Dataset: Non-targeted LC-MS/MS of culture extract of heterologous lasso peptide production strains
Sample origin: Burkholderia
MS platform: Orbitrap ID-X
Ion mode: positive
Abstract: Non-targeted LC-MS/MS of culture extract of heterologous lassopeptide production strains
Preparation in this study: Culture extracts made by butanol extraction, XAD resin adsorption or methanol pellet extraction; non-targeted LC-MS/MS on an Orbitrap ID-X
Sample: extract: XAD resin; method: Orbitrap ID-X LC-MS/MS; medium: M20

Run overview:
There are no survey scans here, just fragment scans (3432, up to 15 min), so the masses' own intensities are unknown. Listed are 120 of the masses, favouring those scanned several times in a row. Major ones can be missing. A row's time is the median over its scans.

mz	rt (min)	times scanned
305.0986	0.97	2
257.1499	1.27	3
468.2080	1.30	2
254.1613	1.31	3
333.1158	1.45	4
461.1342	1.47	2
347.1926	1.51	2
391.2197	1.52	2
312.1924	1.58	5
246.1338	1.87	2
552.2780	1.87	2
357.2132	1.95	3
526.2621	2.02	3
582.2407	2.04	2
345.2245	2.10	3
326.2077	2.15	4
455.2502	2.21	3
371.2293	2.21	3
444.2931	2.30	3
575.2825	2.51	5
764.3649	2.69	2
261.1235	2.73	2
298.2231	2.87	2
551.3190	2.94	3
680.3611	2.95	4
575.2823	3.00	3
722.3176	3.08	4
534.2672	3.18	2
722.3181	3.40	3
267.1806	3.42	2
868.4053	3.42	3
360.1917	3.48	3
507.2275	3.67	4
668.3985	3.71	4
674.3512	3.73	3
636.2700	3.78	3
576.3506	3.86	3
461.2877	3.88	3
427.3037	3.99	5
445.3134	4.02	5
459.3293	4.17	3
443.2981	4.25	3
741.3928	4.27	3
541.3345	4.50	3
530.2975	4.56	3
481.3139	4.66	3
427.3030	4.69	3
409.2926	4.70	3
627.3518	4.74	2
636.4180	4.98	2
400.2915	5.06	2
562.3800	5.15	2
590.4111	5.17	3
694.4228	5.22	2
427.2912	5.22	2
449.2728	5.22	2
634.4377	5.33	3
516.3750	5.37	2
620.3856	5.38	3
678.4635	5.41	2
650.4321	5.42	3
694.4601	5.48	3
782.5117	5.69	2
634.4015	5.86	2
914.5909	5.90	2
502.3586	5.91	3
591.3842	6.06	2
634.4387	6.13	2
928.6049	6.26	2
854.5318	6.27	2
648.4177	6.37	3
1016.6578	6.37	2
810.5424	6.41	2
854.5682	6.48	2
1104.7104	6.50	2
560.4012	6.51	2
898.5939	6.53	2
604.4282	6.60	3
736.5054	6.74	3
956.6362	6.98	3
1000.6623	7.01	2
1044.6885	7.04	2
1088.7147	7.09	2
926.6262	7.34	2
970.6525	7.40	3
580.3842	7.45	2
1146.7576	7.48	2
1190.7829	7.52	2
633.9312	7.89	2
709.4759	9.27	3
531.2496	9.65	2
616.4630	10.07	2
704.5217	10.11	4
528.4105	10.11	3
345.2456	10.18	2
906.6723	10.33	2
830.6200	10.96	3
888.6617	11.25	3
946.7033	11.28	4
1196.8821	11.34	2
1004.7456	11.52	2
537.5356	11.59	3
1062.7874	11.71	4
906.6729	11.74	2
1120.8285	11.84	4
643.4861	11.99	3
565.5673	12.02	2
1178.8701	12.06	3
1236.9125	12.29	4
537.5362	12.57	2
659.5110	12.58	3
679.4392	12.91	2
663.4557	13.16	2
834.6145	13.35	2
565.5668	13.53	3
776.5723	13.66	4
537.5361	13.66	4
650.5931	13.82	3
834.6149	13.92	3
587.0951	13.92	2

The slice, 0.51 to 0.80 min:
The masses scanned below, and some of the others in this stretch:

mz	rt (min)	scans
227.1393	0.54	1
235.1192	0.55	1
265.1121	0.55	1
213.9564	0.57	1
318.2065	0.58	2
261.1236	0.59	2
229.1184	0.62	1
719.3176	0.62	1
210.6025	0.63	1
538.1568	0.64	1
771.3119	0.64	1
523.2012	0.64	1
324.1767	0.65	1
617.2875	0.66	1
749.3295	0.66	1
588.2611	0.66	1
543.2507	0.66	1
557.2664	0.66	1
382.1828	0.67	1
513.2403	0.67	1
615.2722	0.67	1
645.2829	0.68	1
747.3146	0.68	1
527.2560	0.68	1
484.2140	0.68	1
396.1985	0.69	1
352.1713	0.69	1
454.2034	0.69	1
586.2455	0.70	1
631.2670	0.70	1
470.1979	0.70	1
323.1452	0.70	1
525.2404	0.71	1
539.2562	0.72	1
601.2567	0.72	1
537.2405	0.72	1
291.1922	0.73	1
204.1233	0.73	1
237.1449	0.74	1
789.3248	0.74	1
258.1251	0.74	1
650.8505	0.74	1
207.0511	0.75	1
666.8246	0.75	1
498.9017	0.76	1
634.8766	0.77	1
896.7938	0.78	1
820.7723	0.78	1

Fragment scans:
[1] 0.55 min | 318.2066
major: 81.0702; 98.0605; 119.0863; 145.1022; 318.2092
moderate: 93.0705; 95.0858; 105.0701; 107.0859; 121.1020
The ion is C19H28NO3+. (p = 0.99).
Annotated peaks:
  m/z 318.2092 C19H28NO3+ (precursor)
  m/z 121.1020 C9H13+
  m/z 119.0863 C9H11+
  m/z 107.0859 C8H11+
  m/z 105.0701 C8H9+
  m/z 98.0605 C5H8NO+
  m/z 95.0858 C7H11+
  m/z 93.0705 C7H9+
  m/z 81.0702 C6H9+

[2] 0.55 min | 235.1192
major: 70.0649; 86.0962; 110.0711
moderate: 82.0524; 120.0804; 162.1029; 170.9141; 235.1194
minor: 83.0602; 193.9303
Likely Cyclo(his-pro), O=C1C(Cc2cnc[nH]2)N=C(O)C2CCCN12 (C11H14N4O2, [M+H]+). (p = 0.84).
Structure candidates for C11H14N4O2 [M+H]+, most likely first:
  Cyclo(his-pro), O=C1C(Cc2cnc[nH]2)N=C(O)C2CCCN12, p=84%
  other, p=16%
Annotated peaks:
  m/z 235.1194 C11H15N4O2+ (precursor)
  m/z 162.1029 C9H12N3+ (loss of C2H3NO2)
  m/z 120.0804 C8H10N+
  m/z 110.0711 C5H8N3+ histidine immonium
  m/z 86.0962 C5H12N+
  m/z 70.0649 C4H8N+ pyrrolinium (proline/pyrrolidine immonium)

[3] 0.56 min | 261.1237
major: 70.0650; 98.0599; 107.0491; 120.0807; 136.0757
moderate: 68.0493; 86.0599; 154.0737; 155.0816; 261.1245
[M+H]+, C14H16N2O3, O=C1C(Cc2ccc(O)cc2)N=C(O)C2CCCN12, cyclo(tyrosyl-prolyl) [level 2].
Annotated peaks:
  m/z 261.1245 C14H17N2O3+ (precursor)
  m/z 155.0816 C7H11N2O2+ from *C1N=C(O)C2CCCN2C1=O
  m/z 136.0757 C8H10NO+ tyrosine immonium
  m/z 107.0491 C7H7O+ hydroxybenzyl
  m/z 98.0599 C5H8NO+
  m/z 70.0650 C4H8N+ pyrrolinium (proline/pyrrolidine immonium)

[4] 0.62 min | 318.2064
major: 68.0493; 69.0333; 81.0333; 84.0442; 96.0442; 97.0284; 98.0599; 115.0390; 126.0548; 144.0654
Best ion formula, uncertain: C19H28NO3+. (p = 0.81).
Annotated peaks:
  m/z 144.0654 C6H10NO3+
  m/z 126.0548 C6H8NO2+
  m/z 115.0390 C5H7O3+
  m/z 98.0599 C5H8NO+
  m/z 97.0284 C5H5O2+
  m/z 96.0442 C5H6NO+
  m/z 84.0442 C4H6NO+
  m/z 81.0333 C5H5O+
  m/z 69.0333 C4H5O+
  m/z 68.0493 C4H6N+

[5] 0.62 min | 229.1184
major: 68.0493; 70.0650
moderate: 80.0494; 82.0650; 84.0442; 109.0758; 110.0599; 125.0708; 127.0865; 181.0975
Ion C10H17N2O4+, likely [M+H]+ of C10H16N2O4; structure open. (p = 0.90).
Annotated peaks:
  m/z 181.0975 C9H13N2O2+ (loss of CH4O2)
  m/z 127.0865 C6H11N2O+
  m/z 125.0708 C6H9N2O+
  m/z 110.0599 C6H8NO+
  m/z 109.0758 C6H9N2+
  m/z 84.0442 C4H6NO+
  m/z 82.0650 C5H8N+
  m/z 80.0494 C5H6N+
  m/z 70.0650 C4H8N+
  m/z 68.0493 C4H6N+

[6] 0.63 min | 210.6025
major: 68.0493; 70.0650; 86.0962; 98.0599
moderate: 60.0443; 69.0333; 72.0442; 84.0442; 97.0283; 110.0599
Unknown.

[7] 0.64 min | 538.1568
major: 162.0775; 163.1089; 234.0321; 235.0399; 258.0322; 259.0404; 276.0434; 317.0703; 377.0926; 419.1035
Fragments with one fitting formula: 162.0775 C7H8N5+.

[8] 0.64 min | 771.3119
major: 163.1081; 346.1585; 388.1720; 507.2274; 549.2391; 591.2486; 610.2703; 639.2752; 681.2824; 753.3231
Mass differences fit C6H12O6 to 591.2486. Fragments with one fitting formula: 163.1081 C6H15N2O3+.

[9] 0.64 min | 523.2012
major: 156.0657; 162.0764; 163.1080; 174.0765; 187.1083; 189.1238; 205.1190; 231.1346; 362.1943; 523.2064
Fragments with one fitting formula: 163.1080 C6H15N2O3+, 156.0657 C7H10NO3+.

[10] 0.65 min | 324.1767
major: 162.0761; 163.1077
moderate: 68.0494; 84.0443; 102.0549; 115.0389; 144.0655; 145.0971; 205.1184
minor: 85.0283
Ion C12H26N3O7+, likely [M+H]+ of C12H25N3O7; structure open. (p = 0.99).
Structure candidates for C12H25N3O7 [M+H]+, most likely first:
  4-O-(6-Amino-6-deoxy-glucopyranosyl)-2-deoxy-streptamine, NCC1OC(OC2C(N)CC(N)C(O)C2O)C(O)C(O)C1O, p=27%
  Paromamine, NC1CC(N)C(OC2OC(CO)C(O)C(O)C2N)C(O)C1O, p=21%
  Tobramycin, fragment AB or degraded, NC1CC(N)C(OC2OC(CO)C(O)C(N)C2O)C(O)C1O, p=10%
  other, p=42%
Annotated peaks:
  m/z 205.1184 C8H17N2O4+
  m/z 163.1077 C6H15N2O3+
  m/z 162.0761 C6H12NO4+
  m/z 145.0971 C6H13N2O2+
  m/z 144.0655 C6H10NO3+
  m/z 115.0389 C5H7O3+
  m/z 102.0549 C4H8NO2+
  m/z 85.0283 C4H5O2+
  m/z 84.0443 C4H6NO+
  m/z 68.0494 C4H6N+

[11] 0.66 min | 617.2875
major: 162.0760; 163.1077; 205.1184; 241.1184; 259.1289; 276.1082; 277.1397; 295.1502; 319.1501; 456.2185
Ion C23H45N4O15+, likely [M+H]+ of C23H44N4O15; structure open. (p = 0.97).
Structure candidates for C23H44N4O15 [M+H]+, most likely first:
  6'''-Hydroxyparmomomycin, NC1CC(N)C(OC2OC(CO)C(O)C(O)C2N)C(OC2OC(CO)C(OC3OC(CO)C(O)C(O)C3N)C2O)C1O, p=18%
  other, p=82%
Annotated peaks:
  m/z 456.2185 C17H34N3O11+
  m/z 319.1501 C13H23N2O7+
  m/z 295.1502 C11H23N2O7+
  m/z 277.1397 C11H21N2O6+
  m/z 276.1082 C11H18NO7+
  m/z 259.1289 C11H19N2O5+
  m/z 241.1184 C11H17N2O4+
  m/z 205.1184 C8H17N2O4+
  m/z 163.1077 C6H15N2O3+
  m/z 162.0760 C6H12NO4+

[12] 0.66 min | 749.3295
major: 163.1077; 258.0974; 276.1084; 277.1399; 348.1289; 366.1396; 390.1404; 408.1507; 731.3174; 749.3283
Mass differences fit H2O to 731.3174. Fragments with one fitting formula: 163.1077 C6H15N2O3+. Formula candidates: C40H49N2O12+ 0.45.

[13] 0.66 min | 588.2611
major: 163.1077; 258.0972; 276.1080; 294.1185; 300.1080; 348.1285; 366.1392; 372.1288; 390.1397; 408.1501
Fragments with one fitting formula: 163.1077 C6H15N2O3+.

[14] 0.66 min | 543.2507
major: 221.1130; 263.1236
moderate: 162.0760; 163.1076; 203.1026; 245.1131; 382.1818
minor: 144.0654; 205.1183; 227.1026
Ion C20H39N4O13+, likely [M+H]+ of C20H38N4O13; structure open. (p = 0.99).
Annotated peaks:
  m/z 382.1818 C14H28N3O9+
  m/z 263.1236 C10H19N2O6+
  m/z 245.1131 C10H17N2O5+
  m/z 227.1026 C10H15N2O4+
  m/z 221.1130 C8H17N2O5+
  m/z 205.1183 C8H17N2O4+
  m/z 203.1026 C8H15N2O4+
  m/z 163.1076 C6H15N2O3+
  m/z 162.0760 C6H12NO4+
  m/z 144.0654 C6H10NO3+

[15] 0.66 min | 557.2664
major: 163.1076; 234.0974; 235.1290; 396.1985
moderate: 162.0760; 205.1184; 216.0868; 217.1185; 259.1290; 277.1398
Ion C21H41N4O13+, likely [M+H]+ of C21H40N4O13; structure open. (p = 0.97).
Annotated peaks:
  m/z 396.1985 C15H30N3O9+
  m/z 277.1398 C11H21N2O6+
  m/z 259.1290 C11H19N2O5+
  m/z 235.1290 C9H19N2O5+
  m/z 234.0974 C9H16NO6+
  m/z 217.1185 C9H17N2O4+
  m/z 216.0868 C9H14NO5+
  m/z 205.1184 C8H17N2O4+
  m/z 163.1076 C6H15N2O3+
  m/z 162.0760 C6H12NO4+

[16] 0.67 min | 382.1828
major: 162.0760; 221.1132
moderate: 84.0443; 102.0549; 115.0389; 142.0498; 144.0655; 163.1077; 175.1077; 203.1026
Best ion formula, uncertain: C14H28N3O9+. (p = 0.65).
Annotated peaks:
  m/z 221.1132 C8H17N2O5+
  m/z 203.1026 C8H15N2O4+
  m/z 175.1077 C7H15N2O3+
  m/z 163.1077 C6H15N2O3+
  m/z 162.0760 C6H12NO4+
  m/z 144.0655 C6H10NO3+
  m/z 142.0498 C6H8NO3+
  m/z 115.0389 C5H7O3+
  m/z 102.0549 C4H8NO2+
  m/z 84.0443 C4H6NO+

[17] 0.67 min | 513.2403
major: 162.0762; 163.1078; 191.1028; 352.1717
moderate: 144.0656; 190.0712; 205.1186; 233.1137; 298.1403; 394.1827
Ion C19H37N4O12+, likely [M+H]+ of C19H36N4O12; structure open. (p = 0.99). Likely class: Organooxygen compounds.
Annotated peaks:
  m/z 394.1827 C15H28N3O9+
  m/z 352.1717 C13H26N3O8+
  m/z 233.1137 C9H17N2O5+
  m/z 205.1186 C8H17N2O4+
  m/z 191.1028 C7H15N2O4+
  m/z 190.0712 C7H12NO5+
  m/z 163.1078 C6H15N2O3+
  m/z 162.0762 C6H12NO4+
  m/z 144.0656 C6H10NO3+

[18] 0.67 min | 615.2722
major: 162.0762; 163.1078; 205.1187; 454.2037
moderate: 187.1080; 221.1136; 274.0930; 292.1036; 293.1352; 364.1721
Ion C23H43N4O15+, likely [M+H]+ of C23H42N4O15; structure open. (p = 0.89).
Annotated peaks:
  m/z 454.2037 C17H32N3O11+
  m/z 364.1721 C14H26N3O8+
  m/z 293.1352 C11H21N2O7+
  m/z 292.1036 C11H18NO8+
  m/z 274.0930 C11H16NO7+
  m/z 221.1136 C8H17N2O5+
  m/z 205.1187 C8H17N2O4+
  m/z 187.1080 C8H15N2O3+
  m/z 163.1078 C6H15N2O3+
  m/z 162.0762 C6H12NO4+

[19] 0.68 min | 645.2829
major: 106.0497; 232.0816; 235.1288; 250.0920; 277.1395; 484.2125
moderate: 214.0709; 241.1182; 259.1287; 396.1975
Fragments with one fitting formula: 106.0497 C3H8NO3+.

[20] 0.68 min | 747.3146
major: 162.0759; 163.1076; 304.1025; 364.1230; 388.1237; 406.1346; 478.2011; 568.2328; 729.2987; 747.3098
Fragments with one fitting formula: 163.1076 C6H15N2O3+.

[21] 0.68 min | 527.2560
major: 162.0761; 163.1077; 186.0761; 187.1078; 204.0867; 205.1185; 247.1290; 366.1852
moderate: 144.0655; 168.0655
Ion C20H39N4O12+, likely [M+H]+ of C20H38N4O12; structure open. (p = 0.96). Likely class: Organooxygen compounds.
Annotated peaks:
  m/z 366.1852 C14H28N3O8+
  m/z 247.1290 C10H19N2O5+
  m/z 205.1185 C8H17N2O4+
  m/z 204.0867 C8H14NO5+
  m/z 187.1078 C8H15N2O3+
  m/z 186.0761 C8H12NO4+
  m/z 168.0655 C8H10NO3+
  m/z 163.1077 C6H15N2O3+
  m/z 162.0761 C6H12NO4+
  m/z 144.0655 C6H10NO3+

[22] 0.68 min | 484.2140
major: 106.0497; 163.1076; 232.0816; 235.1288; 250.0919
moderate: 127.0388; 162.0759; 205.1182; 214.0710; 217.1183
Ion C18H34N3O12+, likely [M+H]+ of C18H33N3O12; structure open. This scan alone may not settle the call. (p = 0.81).
Annotated peaks:
  m/z 250.0919 C9H16NO7+
  m/z 235.1288 C9H19N2O5+
  m/z 232.0816 C9H14NO6+
  m/z 217.1183 C9H17N2O4+
  m/z 214.0710 C9H12NO5+
  m/z 205.1182 C8H17N2O4+
  m/z 163.1076 C6H15N2O3+
  m/z 162.0759 C6H12NO4+
  m/z 127.0388 C6H7O3+
  m/z 106.0497 C3H8NO3+

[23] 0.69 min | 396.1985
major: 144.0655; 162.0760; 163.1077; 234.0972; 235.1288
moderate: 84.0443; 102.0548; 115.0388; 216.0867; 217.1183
Formula candidates: C15H30N3O9+ 0.55. Under C15H30N3O9+: assigned ions: 235.1288 C9H19N2O5+, 234.0972 C9H16NO6+, 217.1183 C9H17N2O4+, 216.0867 C9H14NO5+, 163.1077 C6H15N2O3+, 162.0760 C6H12NO4+, 144.0655 C6H10NO3+, 115.0388 C5H7O3+, 102.0548 C4H8NO2+, 84.0443 C4H6NO+.

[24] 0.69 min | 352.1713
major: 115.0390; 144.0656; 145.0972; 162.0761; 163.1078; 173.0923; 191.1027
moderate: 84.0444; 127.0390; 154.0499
Ion C13H26N3O8+, likely [M+H]+ of C13H25N3O8; structure open. (p = 0.97).
Annotated peaks:
  m/z 191.1027 C7H15N2O4+
  m/z 173.0923 C7H13N2O3+
  m/z 163.1078 C6H15N2O3+
  m/z 162.0761 C6H12NO4+
  m/z 154.0499 C7H8NO3+
  m/z 145.0972 C6H13N2O2+
  m/z 144.0656 C6H10NO3+
  m/z 127.0390 C6H7O3+
  m/z 115.0390 C5H7O3+
  m/z 84.0444 C4H6NO+

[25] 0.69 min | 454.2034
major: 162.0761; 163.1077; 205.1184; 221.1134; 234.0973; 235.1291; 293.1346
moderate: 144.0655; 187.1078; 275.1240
Ion C17H32N3O11+, likely [M+H]+ of C17H31N3O11; structure open. (p = 0.95).
Structure candidates for C17H31N3O11 [M+H]+, most likely first:
  3''-Oxogentamicin A2, NC1CC(N)C(OC2OC(CO)C(O)C(O)C2N)C(O)C1OC1OCC(O)C(=O)C1O, p=14%
  other, p=86%
Annotated peaks:
  m/z 293.1346 C11H21N2O7+
  m/z 275.1240 C11H19N2O6+
  m/z 235.1291 C9H19N2O5+
  m/z 234.0973 C9H16NO6+
  m/z 221.1134 C8H17N2O5+
  m/z 205.1184 C8H17N2O4+
  m/z 187.1078 C8H15N2O3+
  m/z 163.1077 C6H15N2O3+
  m/z 162.0761 C6H12NO4+
  m/z 144.0655 C6H10NO3+

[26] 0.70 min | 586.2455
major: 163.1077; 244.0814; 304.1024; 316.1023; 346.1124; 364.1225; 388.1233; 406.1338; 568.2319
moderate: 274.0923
Fragments with one fitting formula: 163.1077 C6H15N2O3+.

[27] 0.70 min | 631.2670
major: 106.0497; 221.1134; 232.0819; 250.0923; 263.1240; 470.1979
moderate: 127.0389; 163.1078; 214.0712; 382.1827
Fragments with one fitting formula: 163.1078 C6H15N2O3+, 127.0389 C6H7O3+, 106.0497 C3H8NO3+.

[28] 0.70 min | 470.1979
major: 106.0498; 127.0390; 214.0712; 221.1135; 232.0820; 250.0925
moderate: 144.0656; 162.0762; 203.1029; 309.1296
Best ion formula, uncertain: C17H32N3O12+. (p = 0.72).
Annotated peaks:
  m/z 309.1296 C11H21N2O8+
  m/z 250.0925 C9H16NO7+
  m/z 232.0820 C9H14NO6+
  m/z 221.1135 C8H17N2O5+
  m/z 214.0712 C9H12NO5+
  m/z 203.1029 C8H15N2O4+
  m/z 162.0762 C6H12NO4+
  m/z 144.0656 C6H10NO3+
  m/z 127.0390 C6H7O3+
  m/z 106.0498 C3H8NO3+

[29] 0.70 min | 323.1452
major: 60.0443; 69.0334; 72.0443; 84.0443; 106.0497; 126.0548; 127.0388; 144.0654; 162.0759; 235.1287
The ion is C12H23N2O8+. (p = 0.90).
Annotated peaks:
  m/z 235.1287 C9H19N2O5+ (loss of C3H4O3)
  m/z 162.0759 C6H12NO4+
  m/z 144.0654 C6H10NO3+
  m/z 127.0388 C6H7O3+
  m/z 126.0548 C6H8NO2+
  m/z 106.0497 C3H8NO3+
  m/z 84.0443 C4H6NO+
  m/z 72.0443 C3H6NO+
  m/z 69.0334 C4H5O+
  m/z 60.0443 C2H6NO+

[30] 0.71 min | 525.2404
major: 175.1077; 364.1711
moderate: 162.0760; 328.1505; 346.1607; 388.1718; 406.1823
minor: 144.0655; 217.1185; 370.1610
The ion is C20H37N4O12+. This ion alone may not settle the call. (p = 0.96).
Annotated peaks:
  m/z 406.1823 C16H28N3O9+
  m/z 388.1718 C16H26N3O8+
  m/z 364.1711 C14H26N3O8+
  m/z 346.1607 C14H24N3O7+
  m/z 328.1505 C14H22N3O6+
  m/z 175.1077 C7H15N2O3+
  m/z 162.0760 C6H12NO4+

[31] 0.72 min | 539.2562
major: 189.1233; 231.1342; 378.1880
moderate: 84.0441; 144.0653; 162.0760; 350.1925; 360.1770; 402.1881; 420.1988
Best ion formula, uncertain: C21H39N4O12+. This ion alone may not settle the call. (p = 0.79).
Annotated peaks:
  m/z 378.1880 C15H28N3O8+
  m/z 360.1770 C15H26N3O7+
  m/z 350.1925 C14H28N3O7+
  m/z 231.1342 C10H19N2O4+
  m/z 189.1233 C8H17N2O3+
  m/z 162.0760 C6H12NO4+
  m/z 144.0653 C6H10NO3+
  m/z 84.0441 C4H6NO+

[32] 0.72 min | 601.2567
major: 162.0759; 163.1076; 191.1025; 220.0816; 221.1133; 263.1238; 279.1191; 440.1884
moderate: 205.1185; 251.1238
Fragments with one fitting formula: 163.1076 C6H15N2O3+. Formula candidates: C22H41N4O15+ 0.42.

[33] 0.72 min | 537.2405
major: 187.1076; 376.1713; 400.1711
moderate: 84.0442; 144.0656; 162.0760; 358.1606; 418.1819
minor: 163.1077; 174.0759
Fragments with one fitting formula: 144.0656 C6H10NO3+, 84.0442 C4H6NO+. Formula candidates: C21H37N4O12+ 0.13.

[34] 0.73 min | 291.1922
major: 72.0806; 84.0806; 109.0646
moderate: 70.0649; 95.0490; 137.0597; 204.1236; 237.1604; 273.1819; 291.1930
Level 4: C13H26N2O5 | [M+H]+.
Annotated peaks:
  m/z 291.1930 C13H27N2O5+ (precursor)
  m/z 273.1819 C13H25N2O4+ (loss of H2O)
  m/z 237.1604 C13H21N2O2+ (loss of 3 H2O)
  m/z 204.1236 C9H18NO4+ (loss of C4H9NO)
  m/z 137.0597 C8H9O2+
  m/z 109.0646 C7H9O+
  m/z 95.0490 C6H7O+
  m/z 84.0806 C5H10N+
  m/z 72.0806 C4H10N+
  m/z 70.0649 C4H8N+

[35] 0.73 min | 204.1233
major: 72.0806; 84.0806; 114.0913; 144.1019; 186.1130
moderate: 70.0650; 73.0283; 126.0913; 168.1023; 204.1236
The ion is C9H18NO4+. (p = 1.00).
Annotated peaks:
  m/z 204.1236 C9H18NO4+ (precursor)
  m/z 186.1130 C9H16NO3+ (loss of H2O)
  m/z 168.1023 C9H14NO2+ (loss of 2 H2O)
  m/z 144.1019 C7H14NO2+ (loss of C2H4O2)
  m/z 126.0913 C7H12NO+ (loss of C2H6O3)
  m/z 114.0913 C6H12NO+ (loss of C3H6O3)
  m/z 84.0806 C5H10N+
  m/z 73.0283 C3H5O2+
  m/z 72.0806 C4H10N+
  m/z 70.0650 C4H8N+

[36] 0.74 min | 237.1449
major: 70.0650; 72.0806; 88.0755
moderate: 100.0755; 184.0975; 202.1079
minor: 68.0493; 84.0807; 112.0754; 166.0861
The ion is C9H21N2O5+. (p = 0.98).
Annotated peaks:
  m/z 202.1079 C9H16NO4+ (loss of H2O + NH3)
  m/z 184.0975 C9H14NO3+ (loss of 2 H2O + NH3)
  m/z 166.0861 C9H12NO2+
  m/z 100.0755 C5H10NO+
  m/z 88.0755 C4H10NO+
  m/z 84.0807 C5H10N+
  m/z 72.0806 C4H10N+
  m/z 70.0650 C4H8N+

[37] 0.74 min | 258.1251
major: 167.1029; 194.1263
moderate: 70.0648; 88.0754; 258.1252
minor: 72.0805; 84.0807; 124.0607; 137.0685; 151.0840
Fragments with one fitting formula: 88.0754 C4H10NO+, 70.0648 C4H8N+.

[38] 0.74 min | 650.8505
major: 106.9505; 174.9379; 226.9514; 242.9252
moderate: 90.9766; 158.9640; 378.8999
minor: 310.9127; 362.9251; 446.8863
Likely inorganic or metal-containing ion. (p = 0.80)

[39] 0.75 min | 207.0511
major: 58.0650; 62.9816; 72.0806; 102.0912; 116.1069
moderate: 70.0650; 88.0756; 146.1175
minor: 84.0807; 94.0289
The ion is C4H13N2NaO4P+. This scan alone may not settle the call. Much of the strong signal is not assigned to this ion.

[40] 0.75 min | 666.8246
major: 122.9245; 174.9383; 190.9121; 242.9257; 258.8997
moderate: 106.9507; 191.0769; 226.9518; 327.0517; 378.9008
Likely inorganic or metal-containing ion. (p = 0.80)

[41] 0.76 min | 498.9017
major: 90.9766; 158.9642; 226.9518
Likely salt cluster ion. (p = 0.96)

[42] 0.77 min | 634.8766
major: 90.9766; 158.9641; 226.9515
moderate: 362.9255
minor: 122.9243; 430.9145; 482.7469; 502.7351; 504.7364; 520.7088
Likely salt cluster ion. (p = 0.80)

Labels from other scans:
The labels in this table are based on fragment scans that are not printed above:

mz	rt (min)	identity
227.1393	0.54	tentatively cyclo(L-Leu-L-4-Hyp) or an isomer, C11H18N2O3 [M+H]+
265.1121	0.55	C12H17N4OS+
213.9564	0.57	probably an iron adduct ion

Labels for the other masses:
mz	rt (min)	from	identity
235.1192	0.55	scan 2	likely Cyclo(his-pro), C11H14N4O2 [M+H]+
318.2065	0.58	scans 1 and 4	C19H28NO3+
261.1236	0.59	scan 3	putatively cyclo(tyrosyl-prolyl), C14H16N2O3 [M+H]+
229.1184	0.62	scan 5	probably C10H16N2O4 [M+H]+
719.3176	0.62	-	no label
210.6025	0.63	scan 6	no label
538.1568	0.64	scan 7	no label
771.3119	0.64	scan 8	no label
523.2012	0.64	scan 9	no label
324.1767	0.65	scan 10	probably C12H25N3O7 [M+H]+
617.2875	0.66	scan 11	probably C23H44N4O15 [M+H]+
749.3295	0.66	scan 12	no label
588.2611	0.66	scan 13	no label
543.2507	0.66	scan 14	probably C20H38N4O13 [M+H]+
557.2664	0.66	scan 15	probably C21H40N4O13 [M+H]+
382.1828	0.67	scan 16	tentatively C14H28N3O9+
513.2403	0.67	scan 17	probably C19H36N4O12 [M+H]+
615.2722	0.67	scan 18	probably C23H42N4O15 [M+H]+
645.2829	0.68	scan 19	no label
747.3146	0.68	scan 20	no label
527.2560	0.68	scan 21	probably C20H38N4O12 [M+H]+
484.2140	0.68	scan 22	probably C18H33N3O12 [M+H]+
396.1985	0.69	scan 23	no label
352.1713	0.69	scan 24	probably C13H25N3O8 [M+H]+
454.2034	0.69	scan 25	probably C17H31N3O11 [M+H]+
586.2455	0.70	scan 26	no label
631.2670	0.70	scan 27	no label
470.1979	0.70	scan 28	tentatively C17H32N3O12+
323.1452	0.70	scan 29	C12H23N2O8+
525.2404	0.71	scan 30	probably C20H37N4O12+
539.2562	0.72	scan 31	tentatively C21H39N4O12+
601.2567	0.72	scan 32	no label
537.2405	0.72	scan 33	no label
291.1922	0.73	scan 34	probably C13H26N2O5 [M+H]+
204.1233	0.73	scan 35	C9H18NO4+
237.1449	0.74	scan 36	C9H21N2O5+
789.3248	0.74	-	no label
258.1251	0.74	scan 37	no label
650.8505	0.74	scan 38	probably an inorganic or metal-containing ion
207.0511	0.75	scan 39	probably C4H13N2NaO4P+ (the spectrum may be mixed)
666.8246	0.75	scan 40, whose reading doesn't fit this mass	no label
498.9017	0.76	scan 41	probably a salt cluster ion
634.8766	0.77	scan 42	probably a salt cluster ion
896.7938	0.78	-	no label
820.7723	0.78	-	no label